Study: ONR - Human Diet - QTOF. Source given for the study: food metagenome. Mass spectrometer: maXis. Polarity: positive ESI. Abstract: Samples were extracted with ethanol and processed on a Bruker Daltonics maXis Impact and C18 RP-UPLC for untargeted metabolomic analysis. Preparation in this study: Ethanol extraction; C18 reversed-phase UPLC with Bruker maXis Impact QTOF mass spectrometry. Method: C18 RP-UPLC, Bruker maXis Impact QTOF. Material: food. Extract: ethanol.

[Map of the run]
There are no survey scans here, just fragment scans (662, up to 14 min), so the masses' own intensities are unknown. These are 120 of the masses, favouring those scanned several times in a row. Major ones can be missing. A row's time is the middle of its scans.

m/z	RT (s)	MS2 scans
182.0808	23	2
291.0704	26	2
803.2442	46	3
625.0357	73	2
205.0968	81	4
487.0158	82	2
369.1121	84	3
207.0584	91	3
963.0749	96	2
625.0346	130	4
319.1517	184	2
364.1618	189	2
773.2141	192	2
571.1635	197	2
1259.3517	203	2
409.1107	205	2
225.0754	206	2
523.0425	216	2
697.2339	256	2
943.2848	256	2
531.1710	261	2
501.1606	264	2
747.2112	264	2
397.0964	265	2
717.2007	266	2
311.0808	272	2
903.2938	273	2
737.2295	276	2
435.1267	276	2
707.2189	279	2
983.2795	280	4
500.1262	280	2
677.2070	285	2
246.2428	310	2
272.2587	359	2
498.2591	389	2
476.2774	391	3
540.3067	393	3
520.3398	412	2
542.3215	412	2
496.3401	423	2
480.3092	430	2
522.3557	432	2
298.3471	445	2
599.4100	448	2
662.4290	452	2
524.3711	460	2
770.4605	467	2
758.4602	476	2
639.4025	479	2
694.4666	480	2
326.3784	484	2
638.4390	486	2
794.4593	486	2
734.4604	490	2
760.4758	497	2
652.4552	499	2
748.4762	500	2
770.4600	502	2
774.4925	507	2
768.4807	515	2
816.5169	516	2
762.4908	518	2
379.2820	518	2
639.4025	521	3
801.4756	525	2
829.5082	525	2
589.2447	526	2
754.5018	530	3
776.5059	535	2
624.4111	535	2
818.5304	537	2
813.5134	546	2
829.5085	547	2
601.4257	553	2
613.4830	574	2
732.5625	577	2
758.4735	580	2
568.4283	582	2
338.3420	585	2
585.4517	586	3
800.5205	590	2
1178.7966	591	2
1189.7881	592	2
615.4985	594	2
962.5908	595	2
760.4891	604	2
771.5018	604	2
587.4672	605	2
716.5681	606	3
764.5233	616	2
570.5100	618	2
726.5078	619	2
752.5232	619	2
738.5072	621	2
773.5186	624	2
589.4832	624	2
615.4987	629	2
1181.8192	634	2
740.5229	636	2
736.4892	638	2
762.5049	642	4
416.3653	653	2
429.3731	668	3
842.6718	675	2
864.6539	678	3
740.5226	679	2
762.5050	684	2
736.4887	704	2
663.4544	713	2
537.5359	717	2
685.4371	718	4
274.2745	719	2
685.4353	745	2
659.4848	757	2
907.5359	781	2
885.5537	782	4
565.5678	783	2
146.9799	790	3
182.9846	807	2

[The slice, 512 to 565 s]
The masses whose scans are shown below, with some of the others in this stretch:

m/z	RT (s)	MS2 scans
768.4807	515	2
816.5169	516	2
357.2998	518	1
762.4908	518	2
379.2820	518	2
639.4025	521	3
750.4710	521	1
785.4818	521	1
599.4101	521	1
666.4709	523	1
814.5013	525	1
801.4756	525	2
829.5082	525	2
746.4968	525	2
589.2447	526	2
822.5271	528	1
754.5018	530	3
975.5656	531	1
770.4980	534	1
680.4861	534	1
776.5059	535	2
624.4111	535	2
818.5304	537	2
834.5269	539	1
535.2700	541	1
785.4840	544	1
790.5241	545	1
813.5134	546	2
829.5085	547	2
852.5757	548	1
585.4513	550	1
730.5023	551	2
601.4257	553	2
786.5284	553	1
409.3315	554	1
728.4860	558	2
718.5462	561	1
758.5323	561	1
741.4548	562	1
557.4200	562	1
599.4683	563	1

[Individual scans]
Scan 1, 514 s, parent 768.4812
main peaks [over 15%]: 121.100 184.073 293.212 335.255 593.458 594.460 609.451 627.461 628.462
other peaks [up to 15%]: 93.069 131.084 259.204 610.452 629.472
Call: Ion formula probably C41H71NO10P+.
Annotated peaks: 629.472: C39H65O6+ loss of C2H6NO4P; 627.461: C39H63O6+ loss of C2H8NO4P; 609.451: C39H61O5+; 335.255: C21H35O3+; 293.212: C21H27N+•; 259.204: C18H27O+; 184.073: C5H15NO4P+; 93.069: C7H9+

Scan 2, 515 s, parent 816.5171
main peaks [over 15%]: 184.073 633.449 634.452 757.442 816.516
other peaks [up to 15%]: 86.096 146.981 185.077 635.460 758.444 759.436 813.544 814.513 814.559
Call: Ion formula C44H76NNaO9P+; adduct and structure open. Class: Glycerophospholipids.
Annotated peaks: 757.442: C41H67NaO9P+ loss of C3H9N; 146.981: C2H5NaO4P+; 86.096: C5H12N+

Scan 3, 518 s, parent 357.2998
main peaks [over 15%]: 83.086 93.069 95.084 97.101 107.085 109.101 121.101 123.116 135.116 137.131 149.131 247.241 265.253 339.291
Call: [M+H]+ of MG 18:1, C21H40O4; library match, given at the level the spectrum supports. Double-bond position and branching are not determined. (monoacylglycerol).
Annotated peaks: 247.241: C18H31+; 149.131: C11H17+; 137.131: C10H17+; 135.116: C10H15+; 123.116: C9H15+; 121.101: C9H13+; 109.101: C8H13+; 107.085: C8H11+; 97.101: C7H13+; 93.069: C7H9+; 83.086: C6H11+

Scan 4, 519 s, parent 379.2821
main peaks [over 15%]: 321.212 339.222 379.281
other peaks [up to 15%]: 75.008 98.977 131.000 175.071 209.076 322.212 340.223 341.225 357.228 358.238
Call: Elutes with scan 3, and the two masses fit one molecule, C21H40O4, as [M+H]+ there and [M+Na]+ here. That would make the ion C21H40NaO4+.

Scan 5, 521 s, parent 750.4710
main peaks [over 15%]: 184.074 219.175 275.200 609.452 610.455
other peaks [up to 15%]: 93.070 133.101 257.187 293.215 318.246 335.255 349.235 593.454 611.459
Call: Ion formula C41H69NO9P+; adduct and structure open. Class: Glycerophospholipids.
Annotated peaks: 609.452: C39H61O5+ loss of C2H8NO4P; 349.235: C21H33O4+; 335.255: C21H35O3+; 275.200: C18H27O2+; 133.101: C10H13+; 93.070: C7H9+

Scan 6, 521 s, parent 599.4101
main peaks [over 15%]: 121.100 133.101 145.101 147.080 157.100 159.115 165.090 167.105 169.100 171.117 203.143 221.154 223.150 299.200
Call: Fragments with one fitting formula: 169.100 C13H13+, 157.100 C12H13+, 145.101 C11H13+, 133.101 C10H13+.

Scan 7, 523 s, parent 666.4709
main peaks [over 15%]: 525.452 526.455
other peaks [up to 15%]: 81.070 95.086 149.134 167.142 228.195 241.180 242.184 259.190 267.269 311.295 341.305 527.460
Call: Ion formula probably C34H69NO9P+. Class: Glycerophospholipids.
Annotated peaks: 525.452: C32H61O5+ loss of C2H8NO4P; 341.305: C21H41O3+; 259.190: C14H27O4+; 241.180: C14H25O3+; 228.195: C13H26NO2+; 167.142: C11H19O+; 95.086: C7H11+

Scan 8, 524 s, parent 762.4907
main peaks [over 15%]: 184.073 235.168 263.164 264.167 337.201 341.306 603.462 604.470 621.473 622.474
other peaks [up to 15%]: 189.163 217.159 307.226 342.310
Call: Ion formula probably C39H73NO11P+. This scan alone may not settle the call.
Annotated peaks: 621.473: C37H65O7+ loss of C2H8NO4P; 604.470: C33H67NO6P+ loss of C6H6O5; 603.462: C37H63O6+; 341.306: C24H39N+•; 337.201: C19H29O5+; 307.226: C19H31O3+; 263.164: C16H23O3+; 235.168: C15H23O2+; 189.163: C14H21+; 184.073: C5H15NO4P+

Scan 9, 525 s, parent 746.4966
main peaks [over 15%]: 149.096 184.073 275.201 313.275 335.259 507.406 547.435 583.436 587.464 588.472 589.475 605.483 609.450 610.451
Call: Ion formula probably C39H73NO10P+.
Annotated peaks: 609.450: C35H64NO5P+•; 588.472: C33H67NO5P+ loss of C6H6O5; 587.464: C37H63O5+; 583.436: C37H59O5+; 547.435: C34H59O5+ loss of C5H14NO5P; 335.259: C24H33N+•; 313.275: C22H35N+•; 275.201: C18H27O2+; 184.073: C5H15NO4P+; 149.096: C10H13O+

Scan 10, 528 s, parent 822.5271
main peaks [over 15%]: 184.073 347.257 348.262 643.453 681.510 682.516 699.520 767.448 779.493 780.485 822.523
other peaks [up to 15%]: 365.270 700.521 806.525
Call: Ion formula probably C45H77NO10P+.
Annotated peaks: 822.523: precursor; 699.520: C43H71O7+ loss of C2H6NO3P; 681.510: C43H69O6+ loss of C2H8NO4P; 365.270: C25H35NO+•; 347.257: C22H35O3+; 184.073: C5H15NO4P+

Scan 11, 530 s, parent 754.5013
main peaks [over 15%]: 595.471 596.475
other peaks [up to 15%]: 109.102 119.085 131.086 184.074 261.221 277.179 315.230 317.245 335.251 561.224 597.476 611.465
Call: Ion formula C41H73NO9P+; adduct and structure open. Class: Glycerophospholipids.
Annotated peaks: 595.471: C39H63O4+; 315.230: C21H31O2+; 184.074: C5H15NO4P+

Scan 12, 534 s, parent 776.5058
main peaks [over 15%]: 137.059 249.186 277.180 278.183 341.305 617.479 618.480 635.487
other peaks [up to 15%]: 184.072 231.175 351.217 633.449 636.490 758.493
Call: Ion formula probably C40H75NO11P+. Class: Glycerophospholipids.
Annotated peaks: 758.493: C40H73NO10P+ loss of H2O; 635.487: C38H67O7+ loss of C2H8NO4P; 351.217: C20H31O5+; 341.305: C21H41O3+; 277.180: C17H25O3+; 184.072: C5H15NO4P+; 137.059: C8H9O2+

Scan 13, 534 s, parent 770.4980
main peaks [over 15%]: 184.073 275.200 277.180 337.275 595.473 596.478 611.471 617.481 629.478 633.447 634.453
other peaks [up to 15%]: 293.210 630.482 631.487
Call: Ion formula probably C41H73NO10P+.
Annotated peaks: 633.447: C34H66O8P+ loss of C7H7NO2; 629.478: C39H65O6+ loss of C2H8NO4P; 596.478: C35H67NO4P+ loss of C6H6O6; 337.275: C24H35N+•; 293.210: C18H29O3+; 277.180: C17H25O3+; 275.200: C18H27O2+; 184.073: C5H15NO4P+

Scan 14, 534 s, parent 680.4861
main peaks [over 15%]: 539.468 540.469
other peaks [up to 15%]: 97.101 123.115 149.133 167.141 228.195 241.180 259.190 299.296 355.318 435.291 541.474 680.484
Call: Ion formula probably C35H71NO9P+.

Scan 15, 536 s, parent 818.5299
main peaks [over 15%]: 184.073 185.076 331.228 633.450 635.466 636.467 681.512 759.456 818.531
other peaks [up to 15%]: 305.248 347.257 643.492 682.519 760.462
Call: Ion formula probably C44H78NNaO9P+. Class: Glycerophospholipids.
Annotated peaks: 818.531: precursor; 759.456: C41H69NaO9P+ loss of C3H9N; 633.450: C41H61O5+; 347.257: C22H35O3+; 331.228: C24H29N+•; 305.248: C20H33O2+

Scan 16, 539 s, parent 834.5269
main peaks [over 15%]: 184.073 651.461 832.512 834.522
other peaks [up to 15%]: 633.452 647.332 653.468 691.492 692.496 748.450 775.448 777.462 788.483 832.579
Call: Likely the lipid PC 38:8;O2 (C46H76NO10P, [M+H]+).
Annotated peaks: 834.522: precursor; 788.483: C44H71NO9P+ loss of C2H6O; 775.448: C43H68O10P+ loss of C3H9N; 748.450: C41H67NO9P+ loss of C5H10O; 691.492: C44H67O6+; 653.468: C41H66O4P+ loss of C5H11NO6; 651.461: C41H63O6+ loss of C5H14NO4P; 647.332: C35H52O9P+ loss of C11H25NO; 184.073: C5H15NO4P+

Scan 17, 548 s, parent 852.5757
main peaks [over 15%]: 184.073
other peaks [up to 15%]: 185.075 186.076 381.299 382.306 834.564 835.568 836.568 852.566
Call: Ion formula C47H83NO10P+; adduct and structure open.
Annotated peaks: 852.566: precursor; 834.564: C47H81NO9P+ loss of H2O; 381.299: C23H41O4+; 184.073: C5H15NO4P+

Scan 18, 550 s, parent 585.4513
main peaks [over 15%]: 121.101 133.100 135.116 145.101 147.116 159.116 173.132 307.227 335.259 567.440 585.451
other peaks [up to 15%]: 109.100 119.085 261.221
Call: Ion formula C37H61O5+; adduct and structure open. Class: Glycerolipids.
Annotated peaks: 585.451: precursor; 567.440: C37H59O4+ loss of H2O; 307.227: C19H31O3+; 261.221: C18H29O+; 173.132: C13H17+; 159.116: C12H15+; 147.116: C11H15+; 145.101: C11H13+; 135.116: C10H15+; 133.100: C10H13+; 121.101: C9H13+; 119.085: C9H11+; 109.100: C8H13+

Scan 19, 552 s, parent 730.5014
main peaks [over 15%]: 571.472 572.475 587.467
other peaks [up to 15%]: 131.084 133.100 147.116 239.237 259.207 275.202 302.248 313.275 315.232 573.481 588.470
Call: Ion formula probably C39H73NO9P+.
Annotated peaks: 587.467: C37H63O5+; 571.472: C37H63O4+; 315.232: C21H31O2+; 302.248: C20H32NO+; 147.116: C11H15+; 133.100: C10H13+; 131.084: C10H11+

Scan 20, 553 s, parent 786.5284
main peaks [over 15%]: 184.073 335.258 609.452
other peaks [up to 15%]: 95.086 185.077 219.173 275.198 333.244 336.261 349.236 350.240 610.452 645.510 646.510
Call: Ion formula C42H77NO10P+; adduct and structure open. Class: Glycerophospholipids.
Annotated peaks: 349.236: C21H33O4+; 335.258: C21H35O3+; 333.244: C24H31N+•; 275.198: C18H27O2+; 219.173: C15H23O+; 184.073: C5H15NO4P+

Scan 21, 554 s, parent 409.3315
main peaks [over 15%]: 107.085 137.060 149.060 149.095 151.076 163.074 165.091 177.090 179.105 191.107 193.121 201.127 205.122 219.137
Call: Fragments with one fitting formula: 137.060 C8H9O2+, 107.085 C8H11+.

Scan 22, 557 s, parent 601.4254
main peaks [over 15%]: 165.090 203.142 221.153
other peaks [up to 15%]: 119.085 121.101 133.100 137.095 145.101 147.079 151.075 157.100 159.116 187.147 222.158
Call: Ion formula C40H57O4+; adduct and structure open. Class: Prenol lipids.
Annotated peaks: 221.153: C14H21O2+; 203.142: C14H19O+; 187.147: C14H19+; 165.090: C10H13O2+; 159.116: C12H15+; 157.100: C12H13+; 151.075: C9H11O2+; 147.079: C10H11O+; 145.101: C11H13+; 137.095: C9H13O+; 133.100: C10H13+; 121.101: C9H13+; 119.085: C9H11+

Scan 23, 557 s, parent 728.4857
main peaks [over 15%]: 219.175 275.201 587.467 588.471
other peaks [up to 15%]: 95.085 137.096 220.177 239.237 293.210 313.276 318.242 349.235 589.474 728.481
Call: [M+H]+ of PE 34:4;O, C39H70NO9P.
Annotated peaks: 728.481: precursor; 587.467: C37H63O5+ loss of C2H8NO4P; 349.235: C21H33O4+; 318.242: C20H32NO2+; 219.175: C15H23O+

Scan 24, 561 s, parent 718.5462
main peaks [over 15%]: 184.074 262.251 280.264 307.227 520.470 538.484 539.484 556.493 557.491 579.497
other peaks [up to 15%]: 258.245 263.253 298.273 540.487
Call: Losses from the precursor: C6H10O5 to 556.493.

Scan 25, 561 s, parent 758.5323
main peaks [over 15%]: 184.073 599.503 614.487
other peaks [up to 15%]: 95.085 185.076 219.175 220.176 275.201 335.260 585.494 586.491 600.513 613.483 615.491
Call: C41H77NO9P+; most likely C41H76NO9P as [M+H]+. No structure assigned. Class: Glycerophospholipids.
Annotated peaks: 614.487: C35H69NO5P+ loss of C6H8O4; 613.483: C39H65O5+; 599.503: C39H67O4+; 586.491: C34H69NO4P+ loss of C7H8O5; 275.201: C18H27O2+; 219.175: C15H23O+; 184.073: C5H15NO4P+; 95.085: C7H11+

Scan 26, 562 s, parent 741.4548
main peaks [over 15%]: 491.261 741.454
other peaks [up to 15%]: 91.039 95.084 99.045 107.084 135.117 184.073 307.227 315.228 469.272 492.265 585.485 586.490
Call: Ion formula probably C41H66NaO10+.
Annotated peaks: 741.454: precursor; 315.228: C19H32NaO2+; 95.084: C7H11+

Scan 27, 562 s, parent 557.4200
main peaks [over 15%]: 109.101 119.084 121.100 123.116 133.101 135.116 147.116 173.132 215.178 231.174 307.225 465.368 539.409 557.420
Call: Ion formula probably C35H57O5+.
Annotated peaks: 557.420: precursor; 539.409: C35H55O4+ loss of H2O; 307.225: C19H31O3+; 231.174: C16H23O+; 215.178: C16H23+; 173.132: C13H17+; 147.116: C11H15+; 135.116: C10H15+; 133.101: C10H13+; 123.116: C9H15+; 121.100: C9H13+; 119.084: C9H11+; 109.101: C8H13+

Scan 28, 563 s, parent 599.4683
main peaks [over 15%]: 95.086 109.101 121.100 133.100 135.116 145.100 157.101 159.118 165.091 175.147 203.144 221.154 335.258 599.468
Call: Ion formula probably C38H63O5+.
Annotated peaks: 599.468: precursor; 335.258: C21H35O3+; 221.154: C14H21O2+; 175.147: C13H19+; 165.091: C10H13O2+; 157.101: C12H13+; 145.100: C11H13+; 135.116: C10H15+; 133.100: C10H13+; 109.101: C8H13+; 95.086: C7H11+

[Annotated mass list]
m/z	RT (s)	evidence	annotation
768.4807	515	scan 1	tentatively C41H71NO10P+
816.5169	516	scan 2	C44H76NNaO9P+
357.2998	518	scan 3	putatively MG 18:1, C21H40O4 [M+H]+
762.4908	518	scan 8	tentatively C39H73NO11P+
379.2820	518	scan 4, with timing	probably [M+Na]+ of the molecule that gives 357.2998 (putatively MG 18:1)
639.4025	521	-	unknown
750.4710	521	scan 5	C41H69NO9P+
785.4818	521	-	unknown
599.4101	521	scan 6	unknown
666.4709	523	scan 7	tentatively C34H69NO9P+
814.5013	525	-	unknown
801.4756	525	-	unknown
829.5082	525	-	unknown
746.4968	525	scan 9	tentatively C39H73NO10P+
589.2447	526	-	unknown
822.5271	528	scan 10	tentatively C45H77NO10P+
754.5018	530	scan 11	C41H73NO9P+
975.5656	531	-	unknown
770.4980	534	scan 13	tentatively C41H73NO10P+
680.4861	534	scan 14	tentatively C35H71NO9P+
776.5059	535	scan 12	tentatively C40H75NO11P+
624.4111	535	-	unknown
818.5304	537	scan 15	tentatively C44H78NNaO9P+
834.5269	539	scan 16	likely PC 38:8;O2, C46H76NO10P [M+H]+
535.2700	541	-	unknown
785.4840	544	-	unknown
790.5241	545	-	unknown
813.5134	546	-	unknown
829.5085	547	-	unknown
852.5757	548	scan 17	C47H83NO10P+
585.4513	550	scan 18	C37H61O5+
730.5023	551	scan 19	tentatively C39H73NO9P+
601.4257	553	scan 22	C40H57O4+
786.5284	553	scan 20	C42H77NO10P+
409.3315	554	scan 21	unknown
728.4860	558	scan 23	PE 34:4;O, C39H70NO9P [M+H]+
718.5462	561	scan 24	unknown
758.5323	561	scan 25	probably C41H76NO9P [M+H]+
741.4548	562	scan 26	tentatively C41H66NaO10+
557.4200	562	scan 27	tentatively C35H57O5+
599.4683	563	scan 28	tentatively C38H63O5+

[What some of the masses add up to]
- At 518 s, 2 masses probably come from one molecule, putatively MG 18:1 (C21H40O4): 357.2998 [M+H]+ and 379.2820 [M+Na]+.